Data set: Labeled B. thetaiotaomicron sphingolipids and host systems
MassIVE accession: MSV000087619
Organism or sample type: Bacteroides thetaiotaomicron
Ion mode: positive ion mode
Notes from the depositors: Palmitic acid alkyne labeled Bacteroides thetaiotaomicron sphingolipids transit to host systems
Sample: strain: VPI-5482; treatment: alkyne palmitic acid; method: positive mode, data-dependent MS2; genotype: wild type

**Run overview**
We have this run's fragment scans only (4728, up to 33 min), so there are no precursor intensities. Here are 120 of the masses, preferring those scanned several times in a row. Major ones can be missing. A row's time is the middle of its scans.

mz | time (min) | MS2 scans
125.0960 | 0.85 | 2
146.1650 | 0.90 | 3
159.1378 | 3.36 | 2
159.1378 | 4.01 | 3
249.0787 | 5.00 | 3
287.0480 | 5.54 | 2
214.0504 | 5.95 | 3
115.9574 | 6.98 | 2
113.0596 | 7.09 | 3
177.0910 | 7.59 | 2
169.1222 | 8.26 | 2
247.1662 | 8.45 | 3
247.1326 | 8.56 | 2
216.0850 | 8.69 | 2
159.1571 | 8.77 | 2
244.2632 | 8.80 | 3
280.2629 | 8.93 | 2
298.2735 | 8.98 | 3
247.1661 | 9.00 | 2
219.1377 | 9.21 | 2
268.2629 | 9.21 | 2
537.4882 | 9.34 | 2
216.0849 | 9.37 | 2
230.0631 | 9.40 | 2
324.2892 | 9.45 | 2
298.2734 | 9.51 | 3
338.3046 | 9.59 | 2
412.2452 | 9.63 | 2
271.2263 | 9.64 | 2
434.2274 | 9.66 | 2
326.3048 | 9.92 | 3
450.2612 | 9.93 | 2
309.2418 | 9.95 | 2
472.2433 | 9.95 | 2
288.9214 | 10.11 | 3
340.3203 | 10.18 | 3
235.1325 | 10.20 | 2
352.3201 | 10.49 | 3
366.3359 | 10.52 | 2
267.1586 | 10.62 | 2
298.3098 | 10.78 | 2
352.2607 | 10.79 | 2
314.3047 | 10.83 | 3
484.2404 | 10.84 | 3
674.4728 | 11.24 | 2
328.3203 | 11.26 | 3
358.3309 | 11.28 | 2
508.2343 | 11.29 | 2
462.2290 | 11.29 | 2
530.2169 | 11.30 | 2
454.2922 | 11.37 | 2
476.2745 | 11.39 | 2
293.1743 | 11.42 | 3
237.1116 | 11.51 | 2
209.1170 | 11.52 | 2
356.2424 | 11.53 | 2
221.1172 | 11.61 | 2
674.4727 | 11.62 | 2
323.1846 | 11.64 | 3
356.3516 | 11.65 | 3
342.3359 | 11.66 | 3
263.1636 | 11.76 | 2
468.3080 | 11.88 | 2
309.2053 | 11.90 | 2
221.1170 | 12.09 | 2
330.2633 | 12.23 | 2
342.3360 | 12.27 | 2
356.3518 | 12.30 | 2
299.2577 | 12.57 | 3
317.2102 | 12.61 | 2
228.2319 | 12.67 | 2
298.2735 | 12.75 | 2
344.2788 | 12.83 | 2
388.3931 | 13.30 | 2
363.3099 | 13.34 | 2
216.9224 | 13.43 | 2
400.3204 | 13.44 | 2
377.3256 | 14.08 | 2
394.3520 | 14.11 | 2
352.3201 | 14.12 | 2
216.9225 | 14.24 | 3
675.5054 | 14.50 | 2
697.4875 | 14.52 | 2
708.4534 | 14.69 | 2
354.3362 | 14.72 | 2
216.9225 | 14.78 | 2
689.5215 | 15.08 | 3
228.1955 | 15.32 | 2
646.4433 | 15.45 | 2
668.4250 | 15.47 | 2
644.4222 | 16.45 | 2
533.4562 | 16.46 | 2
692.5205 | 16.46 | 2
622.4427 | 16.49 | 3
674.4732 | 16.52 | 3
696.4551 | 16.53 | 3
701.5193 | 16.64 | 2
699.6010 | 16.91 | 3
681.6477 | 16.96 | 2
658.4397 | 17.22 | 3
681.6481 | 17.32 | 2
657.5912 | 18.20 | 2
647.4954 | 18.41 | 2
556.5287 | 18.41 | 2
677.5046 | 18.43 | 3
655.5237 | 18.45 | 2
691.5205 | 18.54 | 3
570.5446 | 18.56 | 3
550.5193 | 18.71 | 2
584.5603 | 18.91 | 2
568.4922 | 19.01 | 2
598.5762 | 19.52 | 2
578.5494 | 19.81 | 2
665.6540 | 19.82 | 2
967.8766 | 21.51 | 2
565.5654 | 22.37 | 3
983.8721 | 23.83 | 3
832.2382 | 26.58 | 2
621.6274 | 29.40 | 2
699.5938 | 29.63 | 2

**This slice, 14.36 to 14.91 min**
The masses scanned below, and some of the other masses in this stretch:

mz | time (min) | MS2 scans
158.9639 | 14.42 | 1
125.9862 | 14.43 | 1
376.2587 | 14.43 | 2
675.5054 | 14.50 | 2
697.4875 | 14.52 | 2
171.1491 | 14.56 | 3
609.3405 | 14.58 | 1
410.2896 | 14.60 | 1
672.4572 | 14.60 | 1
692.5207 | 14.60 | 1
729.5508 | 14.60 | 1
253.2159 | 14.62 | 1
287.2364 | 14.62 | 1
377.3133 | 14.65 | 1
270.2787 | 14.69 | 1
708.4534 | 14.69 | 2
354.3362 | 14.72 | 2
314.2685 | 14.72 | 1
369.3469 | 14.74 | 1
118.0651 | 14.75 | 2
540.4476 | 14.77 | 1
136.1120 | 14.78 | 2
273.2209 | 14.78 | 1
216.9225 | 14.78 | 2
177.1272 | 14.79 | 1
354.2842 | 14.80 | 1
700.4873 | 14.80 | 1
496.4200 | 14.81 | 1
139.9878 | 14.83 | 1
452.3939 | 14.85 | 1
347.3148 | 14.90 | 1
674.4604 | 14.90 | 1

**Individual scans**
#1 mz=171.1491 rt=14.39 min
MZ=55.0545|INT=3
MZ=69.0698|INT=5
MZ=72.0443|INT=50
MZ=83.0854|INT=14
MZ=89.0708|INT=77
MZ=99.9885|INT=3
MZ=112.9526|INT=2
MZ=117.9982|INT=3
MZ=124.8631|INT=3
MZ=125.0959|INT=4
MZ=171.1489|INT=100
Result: Ion C9H19N2O+, likely [M+H]+ of C9H18N2O; structure open. (p = 0.89).
Ranked candidates for C9H18N2O [M+H]+:
  3-Cyclohexyl-1,1-dimethylurea, CN(C)C(=O)NC1CCCCC1, p=0.14
  none of these, p=0.86
Annotated peaks:
  69.0698: C5H9+
  72.0443: C3H6NO+
  83.0854: C6H11+
  89.0708: C3H9N2O+
  125.0959: C8H13O+
  171.1489: C9H19N2O+ precursor

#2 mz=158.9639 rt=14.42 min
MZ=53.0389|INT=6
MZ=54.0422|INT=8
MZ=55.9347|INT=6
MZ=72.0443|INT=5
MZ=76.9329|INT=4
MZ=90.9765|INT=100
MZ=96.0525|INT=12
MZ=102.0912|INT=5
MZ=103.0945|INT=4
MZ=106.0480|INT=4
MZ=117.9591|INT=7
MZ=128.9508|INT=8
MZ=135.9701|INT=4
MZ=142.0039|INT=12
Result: Unassigned.

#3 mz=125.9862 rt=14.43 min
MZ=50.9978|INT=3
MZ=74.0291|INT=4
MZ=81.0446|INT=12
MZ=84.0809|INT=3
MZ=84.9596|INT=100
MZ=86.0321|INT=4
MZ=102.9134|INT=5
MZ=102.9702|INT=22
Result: Reads as inorganic or metal-containing ion. (p = 0.65)

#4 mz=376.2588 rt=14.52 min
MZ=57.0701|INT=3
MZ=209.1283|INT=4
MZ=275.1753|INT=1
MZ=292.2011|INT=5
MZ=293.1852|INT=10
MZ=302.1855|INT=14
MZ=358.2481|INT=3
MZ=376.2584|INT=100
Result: Likely CC(C)(C)C(=O)Nc1cc(NC(=O)C(C)(C)C)cc(NC(=O)C(C)(C)C)c1 (C21H33N3O3, [M+H]+). (p = 0.76). Likely class: Benzene and substituted derivatives.
Ranked candidates for C21H33N3O3 [M+H]+:
  CC(C)(C)C(=O)Nc1cc(NC(=O)C(C)(C)C)cc(NC(=O)C(C)(C)C)c1, p=0.76
  none of these, p=0.24
Annotated peaks:
  57.0701: C4H9+ (*C(C)(C)C)
  209.1283: C11H17N2O2+
  275.1753: C16H23N2O2+ (*c1cc(NC(=O)C(C)(C)C)cc(NC(=O)C(C)(C)C)c1)
  292.2011: C16H26N3O2+ (*Nc1cc(NC(=O)C(C)(C)C)cc(NC(=O)C(C)(C)C)c1)
  293.1852: C16H25N2O3+
  302.1855: C17H24N3O2+
  358.2481: C21H32N3O2+
  376.2584: C21H34N3O3+ precursor

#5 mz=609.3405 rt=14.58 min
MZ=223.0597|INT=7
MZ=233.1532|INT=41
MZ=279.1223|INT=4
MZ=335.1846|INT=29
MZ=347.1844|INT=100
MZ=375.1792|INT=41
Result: Formula candidates: C36H49O8+, score 0.17; C30H50N4O7P+, score 0.12.

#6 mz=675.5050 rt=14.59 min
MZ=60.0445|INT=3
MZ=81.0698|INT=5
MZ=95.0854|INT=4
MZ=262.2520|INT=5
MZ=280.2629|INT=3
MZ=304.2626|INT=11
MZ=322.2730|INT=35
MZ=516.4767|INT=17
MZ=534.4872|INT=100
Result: A weak lead: PE-Cer 34:2;O3, C36H71N2O7P, [M+H]+. (p = 0.57).
Annotated peaks:
  81.0698: C6H9+
  262.2520: C18H32N+
  304.2626: C20H34NO+
  322.2730: C20H36NO2+
  516.4767: C34H62NO2+
  534.4872: C34H64NO3+

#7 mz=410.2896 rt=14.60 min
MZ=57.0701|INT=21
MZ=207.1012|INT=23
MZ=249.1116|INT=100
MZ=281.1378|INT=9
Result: Formula candidates: C23H40NO5+, score 0.57. Assuming C23H40NO5+: assigned product ions: 281.1378 C15H21O5+, 207.1012 C12H15O3+, 57.0701 C4H9+.

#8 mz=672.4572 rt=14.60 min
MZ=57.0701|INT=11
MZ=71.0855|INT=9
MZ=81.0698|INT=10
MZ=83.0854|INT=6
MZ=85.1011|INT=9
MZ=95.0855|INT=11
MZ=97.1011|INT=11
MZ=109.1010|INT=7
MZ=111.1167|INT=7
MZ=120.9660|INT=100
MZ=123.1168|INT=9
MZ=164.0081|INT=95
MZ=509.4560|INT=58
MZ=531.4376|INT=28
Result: Ion formula C34H68NNaO8P+; adduct and structure open. (p = 1.00).
Annotated peaks:
  57.0701: C4H9+
  71.0855: C5H11+
  81.0698: C6H9+
  83.0854: C6H11+
  85.1011: C6H13+
  95.0855: C7H11+
  97.1011: C7H13+
  109.1010: C8H13+
  111.1167: C8H15+
  123.1168: C9H15+
  164.0081: C2H8NNaO4P+
  509.4560: C32H61O4+
  531.4376: C32H60NaO4+

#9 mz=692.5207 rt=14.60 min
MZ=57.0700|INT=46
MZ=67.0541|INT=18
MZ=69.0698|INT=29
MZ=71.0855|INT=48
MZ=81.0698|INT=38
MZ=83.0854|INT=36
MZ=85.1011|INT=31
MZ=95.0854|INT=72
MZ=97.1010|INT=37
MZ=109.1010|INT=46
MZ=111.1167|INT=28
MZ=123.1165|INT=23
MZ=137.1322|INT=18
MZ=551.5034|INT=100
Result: PE 32:0, C37H74NO8P, [M+H]+; phosphatidylethanolamine by its class-specific fragments.
Annotated peaks:
  57.0700: C4H9+
  67.0541: C5H7+
  69.0698: C5H9+
  71.0855: C5H11+
  81.0698: C6H9+
  83.0854: C6H11+
  85.1011: C6H13+
  95.0854: C7H11+
  97.1010: C7H13+
  109.1010: C8H13+
  111.1167: C8H15+
  123.1165: C9H15+
  137.1322: C10H17+
  551.5034: C35H67O4+

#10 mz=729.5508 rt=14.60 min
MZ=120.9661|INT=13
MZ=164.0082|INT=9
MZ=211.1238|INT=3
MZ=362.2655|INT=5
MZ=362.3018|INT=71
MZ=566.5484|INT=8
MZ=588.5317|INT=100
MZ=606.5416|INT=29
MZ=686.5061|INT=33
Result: Likely the lipid PE-Cer 36:0;O3 (C38H79N2O7P, [M+Na]+). (p = 0.85).
Annotated peaks:
  164.0082: C2H8NNaO4P+
  362.3018: C21H41NNaO2+
  566.5484: C36H72NO3+
  588.5317: C36H71NNaO3+
  606.5416: C36H73NNaO4+

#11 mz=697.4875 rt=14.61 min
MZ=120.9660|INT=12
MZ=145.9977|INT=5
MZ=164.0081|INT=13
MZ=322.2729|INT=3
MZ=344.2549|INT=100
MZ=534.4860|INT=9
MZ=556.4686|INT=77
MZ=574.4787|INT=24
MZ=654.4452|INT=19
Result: Elutes with scan 6, and together they fit one molecule, C36H71N2O7P, as [M+H]+ there and [M+Na]+ here. A weak lead: PE-Cer 34:2;O3, C36H71N2O7P, [M+Na]+. Another ion of the same compound would help confirm this. (p = 0.53).
Annotated peaks:
  145.9977: C2H6NNaO3P+
  164.0081: C2H8NNaO4P+
  344.2549: C20H35NNaO2+
  556.4686: C34H63NNaO3+
  574.4787: C34H65NNaO4+
  654.4452: C34H66NNaO7P+

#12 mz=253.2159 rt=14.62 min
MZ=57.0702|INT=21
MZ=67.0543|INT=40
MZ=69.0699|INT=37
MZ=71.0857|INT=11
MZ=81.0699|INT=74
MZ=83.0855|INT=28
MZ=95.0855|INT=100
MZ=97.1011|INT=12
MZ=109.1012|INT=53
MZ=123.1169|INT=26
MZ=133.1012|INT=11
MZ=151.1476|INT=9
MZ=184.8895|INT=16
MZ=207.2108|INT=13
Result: Ion formula C16H29O2+; adduct and structure open. (p = 1.00). Likely class: Fatty Acyls.
Annotated peaks:
  57.0702: C4H9+
  67.0543: C5H7+
  69.0699: C5H9+
  71.0857: C5H11+
  81.0699: C6H9+
  83.0855: C6H11+
  95.0855: C7H11+
  97.1011: C7H13+
  109.1012: C8H13+
  123.1169: C9H15+
  133.1012: C10H13+
  151.1476: C11H19+
  207.2108: C15H27+

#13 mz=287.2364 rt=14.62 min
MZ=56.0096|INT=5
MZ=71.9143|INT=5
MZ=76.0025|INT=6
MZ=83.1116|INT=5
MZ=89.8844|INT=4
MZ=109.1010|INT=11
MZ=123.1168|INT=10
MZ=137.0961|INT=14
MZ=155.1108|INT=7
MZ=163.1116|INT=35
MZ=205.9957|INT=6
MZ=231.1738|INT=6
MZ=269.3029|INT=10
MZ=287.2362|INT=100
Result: Tentative composition C20H31O+. (p = 0.88).
Ranked candidates for C20H30O [M+H]+:
  C=CC1(C)CCC2=C(CC(=O)C3C(C)(C)CCCC23C)C1, p=0.10
  CC12CC3C4(CCC5C(C)(C)CCCC5(C)C34C1)CC2=O, p=0.09
  none of these, p=0.81
Annotated peaks:
  109.1010: C8H13+
  123.1168: C9H15+
  137.0961: C9H13O+
  163.1116: C11H15O+
  231.1738: C16H23O+
  287.2362: C20H31O+ precursor

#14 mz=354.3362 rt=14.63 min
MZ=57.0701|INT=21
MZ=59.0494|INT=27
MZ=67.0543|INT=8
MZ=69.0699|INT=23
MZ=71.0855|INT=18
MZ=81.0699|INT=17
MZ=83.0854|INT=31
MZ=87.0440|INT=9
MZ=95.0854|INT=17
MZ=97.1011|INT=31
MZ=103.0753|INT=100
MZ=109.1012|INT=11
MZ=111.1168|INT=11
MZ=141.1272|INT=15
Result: Ion formula C22H44NO2+; adduct and structure open. (p = 0.99).
Annotated peaks:
  57.0701: C4H9+
  59.0494: C3H7O+
  67.0543: C5H7+
  69.0699: C5H9+
  71.0855: C5H11+
  81.0699: C6H9+
  83.0854: C6H11+
  87.0440: C4H7O2+
  95.0854: C7H11+
  97.1011: C7H13+
  103.0753: C5H11O2+
  109.1012: C8H13+
  111.1168: C8H15+
  141.1272: C9H17O+

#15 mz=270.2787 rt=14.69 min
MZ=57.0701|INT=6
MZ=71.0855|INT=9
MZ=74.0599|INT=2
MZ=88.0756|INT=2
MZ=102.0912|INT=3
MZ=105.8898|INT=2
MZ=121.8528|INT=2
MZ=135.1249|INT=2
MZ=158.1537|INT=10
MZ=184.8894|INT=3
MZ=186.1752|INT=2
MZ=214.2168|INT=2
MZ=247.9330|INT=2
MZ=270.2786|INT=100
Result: Ion C17H36NO+, likely [M+H]+ of C17H35NO; structure open. (p = 0.87).
Ranked candidates for C17H35NO [M+H]+:
  N-octylnonanamide, CCCCCCCCNC(=O)CCCCCCCC, p=0.19
  none of these, p=0.81
Annotated peaks:
  57.0701: C4H9+
  71.0855: C5H11+
  74.0599: C3H8NO+
  88.0756: C4H10NO+
  102.0912: C5H12NO+
  158.1537: C9H20NO+
  214.2168: C13H28NO+
  270.2786: C17H36NO+ precursor

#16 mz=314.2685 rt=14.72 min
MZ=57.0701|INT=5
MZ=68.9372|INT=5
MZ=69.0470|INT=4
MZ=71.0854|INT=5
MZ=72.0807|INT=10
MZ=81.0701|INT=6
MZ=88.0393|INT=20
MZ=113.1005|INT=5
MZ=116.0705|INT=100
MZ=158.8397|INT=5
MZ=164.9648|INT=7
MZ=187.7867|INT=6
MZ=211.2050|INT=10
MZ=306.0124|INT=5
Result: Ion C18H36NO3+, likely [M+H]+ of C18H35NO3; structure open. (p = 0.81).
Annotated peaks:
  57.0701: C4H9+
  71.0854: C5H11+
  72.0807: C4H10N+
  81.0701: C6H9+
  88.0393: C3H6NO2+
  116.0705: C5H10NO2+
  211.2050: C14H27O+

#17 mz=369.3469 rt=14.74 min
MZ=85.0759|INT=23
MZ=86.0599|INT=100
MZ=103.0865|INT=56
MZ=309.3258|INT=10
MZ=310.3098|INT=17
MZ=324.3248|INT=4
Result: Ion C22H45N2O2+, likely [M+H]+ of C22H44N2O2; structure open. (p = 0.98).
Ranked candidates for C22H44N2O2 [M+H]+:
  CCCCCCCCCCCCCCCCCC(=O)NCCNC(C)=O (in silico), p=0.17
  none of these, p=0.83
Annotated peaks:
  85.0759: C4H9N2+
  86.0599: C4H8NO+
  103.0865: C4H11N2O+
  309.3258: C20H41N2+
  310.3098: C20H40NO+
  324.3248: C21H42NO+

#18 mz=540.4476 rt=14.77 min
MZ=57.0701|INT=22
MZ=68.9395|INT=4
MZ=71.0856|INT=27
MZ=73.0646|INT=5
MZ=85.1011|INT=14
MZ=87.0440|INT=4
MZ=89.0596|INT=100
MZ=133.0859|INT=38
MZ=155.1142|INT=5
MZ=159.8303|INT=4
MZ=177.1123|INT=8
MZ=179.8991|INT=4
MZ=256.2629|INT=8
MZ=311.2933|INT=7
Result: Tentatively CCCCCCCCCCCCCCOCCOCCOCCOCCOCCOCCOCCO or a related isomer (C28H58O8, [M+NH4]+). (p = 0.60).
Annotated peaks:
  57.0701: C4H9+
  71.0856: C5H11+
  73.0646: C4H9O+
  85.1011: C6H13+
  87.0440: C4H7O2+
  256.2629: C16H34NO+

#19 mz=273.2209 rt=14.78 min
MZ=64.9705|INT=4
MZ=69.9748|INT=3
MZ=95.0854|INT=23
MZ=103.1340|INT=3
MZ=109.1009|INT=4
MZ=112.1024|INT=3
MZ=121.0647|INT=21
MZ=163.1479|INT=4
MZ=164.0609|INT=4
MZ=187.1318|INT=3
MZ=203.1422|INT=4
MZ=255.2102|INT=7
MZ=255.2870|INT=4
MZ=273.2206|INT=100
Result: Ion formula C19H29O+; adduct and structure open. (p = 0.94).
Annotated peaks:
  95.0854: C7H11+
  109.1009: C8H13+
  121.0647: C8H9O+
  163.1479: C12H19+
  203.1422: C14H19O+
  255.2102: C19H27+
  273.2206: C19H29O+ precursor

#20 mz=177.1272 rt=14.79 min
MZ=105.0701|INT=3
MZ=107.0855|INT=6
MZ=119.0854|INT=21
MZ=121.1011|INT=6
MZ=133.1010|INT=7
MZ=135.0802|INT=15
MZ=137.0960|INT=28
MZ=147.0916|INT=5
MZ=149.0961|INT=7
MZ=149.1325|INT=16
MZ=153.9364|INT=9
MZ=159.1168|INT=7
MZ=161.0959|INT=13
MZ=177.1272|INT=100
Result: Ion formula C12H17O+; adduct and structure open. (p = 0.98).
Annotated peaks:
  105.0701: C8H9+
  107.0855: C8H11+
  119.0854: C9H11+
  121.1011: C9H13+
  133.1010: C10H13+
  135.0802: C9H11O+
  137.0960: C9H13O+
  149.0961: C10H13O+
  149.1325: C11H17+
  159.1168: C12H15+
  161.0959: C11H13O+
  177.1272: C12H17O+ precursor

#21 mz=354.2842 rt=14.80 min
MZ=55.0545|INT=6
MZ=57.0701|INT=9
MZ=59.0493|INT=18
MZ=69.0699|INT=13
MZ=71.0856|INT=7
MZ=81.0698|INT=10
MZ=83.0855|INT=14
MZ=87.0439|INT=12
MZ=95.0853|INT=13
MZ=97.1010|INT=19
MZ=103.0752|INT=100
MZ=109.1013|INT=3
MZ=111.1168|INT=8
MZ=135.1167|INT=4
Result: Ion C17H40NO6+, likely [M+NH4]+ of C17H36O6; structure open. (p = 0.83).
Ranked candidates for C17H36O6 [M+NH4]+:
  CCCCOCCOCCOCOCCOCCOCCCC, p=0.34
  CC(C)COCCOCCOCOCCOCCOCC(C)C, p=0.05
  none of these, p=0.61
Annotated peaks:
  55.0545: C4H7+
  57.0701: C4H9+
  59.0493: C3H7O+
  69.0699: C5H9+
  71.0856: C5H11+
  81.0698: C6H9+
  83.0855: C6H11+
  87.0439: C4H7O2+
  95.0853: C7H11+
  97.1010: C7H13+
  103.0752: C5H11O2+
  111.1168: C8H15+

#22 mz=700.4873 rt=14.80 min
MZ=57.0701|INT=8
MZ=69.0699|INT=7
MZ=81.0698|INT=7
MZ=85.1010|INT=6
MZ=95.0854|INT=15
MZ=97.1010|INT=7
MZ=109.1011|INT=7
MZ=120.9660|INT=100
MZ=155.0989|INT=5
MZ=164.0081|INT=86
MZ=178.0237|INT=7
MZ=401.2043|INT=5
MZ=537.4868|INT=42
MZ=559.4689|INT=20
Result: Ion formula C36H72NNaO8P+; adduct and structure open. (p = 0.99).
Annotated peaks:
  57.0701: C4H9+
  69.0699: C5H9+
  81.0698: C6H9+
  85.1010: C6H13+
  95.0854: C7H11+
  97.1010: C7H13+
  109.1011: C8H13+
  164.0081: C2H8NNaO4P+
  178.0237: C3H10NNaO4P+
  537.4868: C34H65O4+
  559.4689: C34H64NaO4+

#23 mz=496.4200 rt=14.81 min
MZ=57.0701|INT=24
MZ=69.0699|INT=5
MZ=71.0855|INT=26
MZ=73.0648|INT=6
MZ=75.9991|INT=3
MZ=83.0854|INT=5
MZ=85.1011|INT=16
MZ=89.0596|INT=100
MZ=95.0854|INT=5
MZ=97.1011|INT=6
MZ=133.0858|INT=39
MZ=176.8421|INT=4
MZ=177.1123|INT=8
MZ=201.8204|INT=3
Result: Tentatively 3,6,9,12,15,18-Hexaoxadotriacontan-1-ol, CCCCCCCCCCCCCCOCCOCCOCCOCCOCCOCCO or a related isomer (C26H54O7, [M+NH4]+). (p = 0.58).
Annotated peaks:
  57.0701: C4H9+
  69.0699: C5H9+
  71.0855: C5H11+
  73.0648: C4H9O+
  83.0854: C6H11+
  85.1011: C6H13+
  95.0854: C7H11+
  97.1011: C7H13+

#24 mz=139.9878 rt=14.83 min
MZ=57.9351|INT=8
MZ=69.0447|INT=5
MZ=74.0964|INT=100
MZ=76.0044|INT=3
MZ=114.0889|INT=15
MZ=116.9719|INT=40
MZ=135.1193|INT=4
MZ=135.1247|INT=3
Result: Not annotated.

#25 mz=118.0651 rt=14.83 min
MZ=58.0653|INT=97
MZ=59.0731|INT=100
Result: Ion formula C8H8N+; adduct and structure open.

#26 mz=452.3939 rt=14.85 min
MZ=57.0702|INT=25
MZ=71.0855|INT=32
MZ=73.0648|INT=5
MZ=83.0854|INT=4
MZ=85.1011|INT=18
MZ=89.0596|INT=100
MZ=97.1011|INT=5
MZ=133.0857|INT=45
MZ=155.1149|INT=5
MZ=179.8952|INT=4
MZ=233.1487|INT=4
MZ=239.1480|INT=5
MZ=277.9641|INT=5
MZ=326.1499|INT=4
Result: Tentatively CCCCCCCCCCCCCCOCCOCCOCCOCCOCCO or a related isomer (C24H50O6, [M+NH4]+). (p = 0.52).
Annotated peaks:
  57.0702: C4H9+
  71.0855: C5H11+
  73.0648: C4H9O+
  83.0854: C6H11+
  85.1011: C6H13+
  97.1011: C7H13+
  239.1480: C10H23O6+

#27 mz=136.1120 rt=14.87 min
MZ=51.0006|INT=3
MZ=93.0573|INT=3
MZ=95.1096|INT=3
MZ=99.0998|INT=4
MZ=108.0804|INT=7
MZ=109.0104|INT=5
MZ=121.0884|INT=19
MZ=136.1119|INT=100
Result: Ion formula C9H14N+; adduct and structure open. (p = 0.96).
Annotated peaks:
  93.0573: C6H7N+•
  108.0804: C7H10N+
  121.0884: C8H11N+•
  136.1119: C9H14N+ precursor

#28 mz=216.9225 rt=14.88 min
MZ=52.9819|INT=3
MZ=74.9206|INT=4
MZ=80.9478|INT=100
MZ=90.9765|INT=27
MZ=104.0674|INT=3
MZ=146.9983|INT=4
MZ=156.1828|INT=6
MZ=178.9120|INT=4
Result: Reads as inorganic or metal-containing ion. (p = 0.65)

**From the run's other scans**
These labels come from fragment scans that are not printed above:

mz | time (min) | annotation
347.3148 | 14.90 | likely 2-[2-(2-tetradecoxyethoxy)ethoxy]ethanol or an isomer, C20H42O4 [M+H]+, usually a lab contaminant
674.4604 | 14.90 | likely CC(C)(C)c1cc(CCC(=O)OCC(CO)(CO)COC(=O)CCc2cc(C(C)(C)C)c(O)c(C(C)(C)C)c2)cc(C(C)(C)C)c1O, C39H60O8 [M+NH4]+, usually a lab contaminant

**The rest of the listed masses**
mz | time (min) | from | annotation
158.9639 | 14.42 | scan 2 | unknown
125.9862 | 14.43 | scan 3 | probably an inorganic or metal-containing ion
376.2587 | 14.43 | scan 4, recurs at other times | likely CC(C)(C)C(=O)Nc1cc(NC(=O)C(C)(C)C)cc(NC(=O)C(C)(C)C)c1, C21H33N3O3 [M+H]+, usually a lab contaminant (perhaps background, or a peak's tail)
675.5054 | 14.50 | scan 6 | tentatively PE-Cer 34:2;O3, C36H71N2O7P [M+H]+
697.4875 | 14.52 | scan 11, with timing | probably [M+Na]+ of the molecule that gives 675.5054 (tentatively PE-Cer 34:2;O3)
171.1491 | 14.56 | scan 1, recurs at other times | probably C9H18N2O [M+H]+ (perhaps background, or a peak's tail)
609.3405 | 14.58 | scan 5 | unknown
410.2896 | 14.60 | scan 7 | unknown
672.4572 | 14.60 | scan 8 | C34H68NNaO8P+
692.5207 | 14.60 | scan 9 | PE 32:0, C37H74NO8P [M+H]+
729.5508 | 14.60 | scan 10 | likely PE-Cer 36:0;O3, C38H79N2O7P [M+Na]+
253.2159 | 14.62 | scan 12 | C16H29O2+
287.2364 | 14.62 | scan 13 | tentatively C20H31O+
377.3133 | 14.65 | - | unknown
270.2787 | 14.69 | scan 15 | probably C17H35NO [M+H]+
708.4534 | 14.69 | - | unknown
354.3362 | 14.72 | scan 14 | C22H44NO2+
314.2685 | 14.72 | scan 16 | probably C18H35NO3 [M+H]+
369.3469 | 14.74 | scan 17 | probably C22H44N2O2 [M+H]+
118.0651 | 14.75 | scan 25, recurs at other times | probably C8H8N+ (perhaps background, or a peak's tail)
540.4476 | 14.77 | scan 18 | tentatively CCCCCCCCCCCCCCOCCOCCOCCOCCOCCOCCOCCO or an isomer, C28H58O8 [M+NH4]+, usually a lab contaminant
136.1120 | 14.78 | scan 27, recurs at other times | C9H14N+ (perhaps background, or a peak's tail)
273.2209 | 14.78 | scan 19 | C19H29O+
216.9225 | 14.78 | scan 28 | probably an inorganic or metal-containing ion
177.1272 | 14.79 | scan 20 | C12H17O+
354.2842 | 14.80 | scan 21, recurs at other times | probably C17H36O6 [M+NH4]+ (perhaps background, or a peak's tail)
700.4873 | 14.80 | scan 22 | C36H72NNaO8P+
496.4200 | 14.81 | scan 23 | tentatively 3,6,9,12,15,18-Hexaoxadotriacontan-1-ol or an isomer, C26H54O7 [M+NH4]+, usually a lab contaminant
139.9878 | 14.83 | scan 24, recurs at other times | unknown (perhaps background, or a peak's tail)
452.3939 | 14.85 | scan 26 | tentatively CCCCCCCCCCCCCCOCCOCCOCCOCCOCCO or an isomer, C24H50O6 [M+NH4]+, usually a lab contaminant

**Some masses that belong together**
- At 14.50 min, 2 masses probably come from one molecule, tentatively PE-Cer 34:2;O3 (C36H71N2O7P): 675.5054 [M+H]+ and 697.4875 [M+Na]+.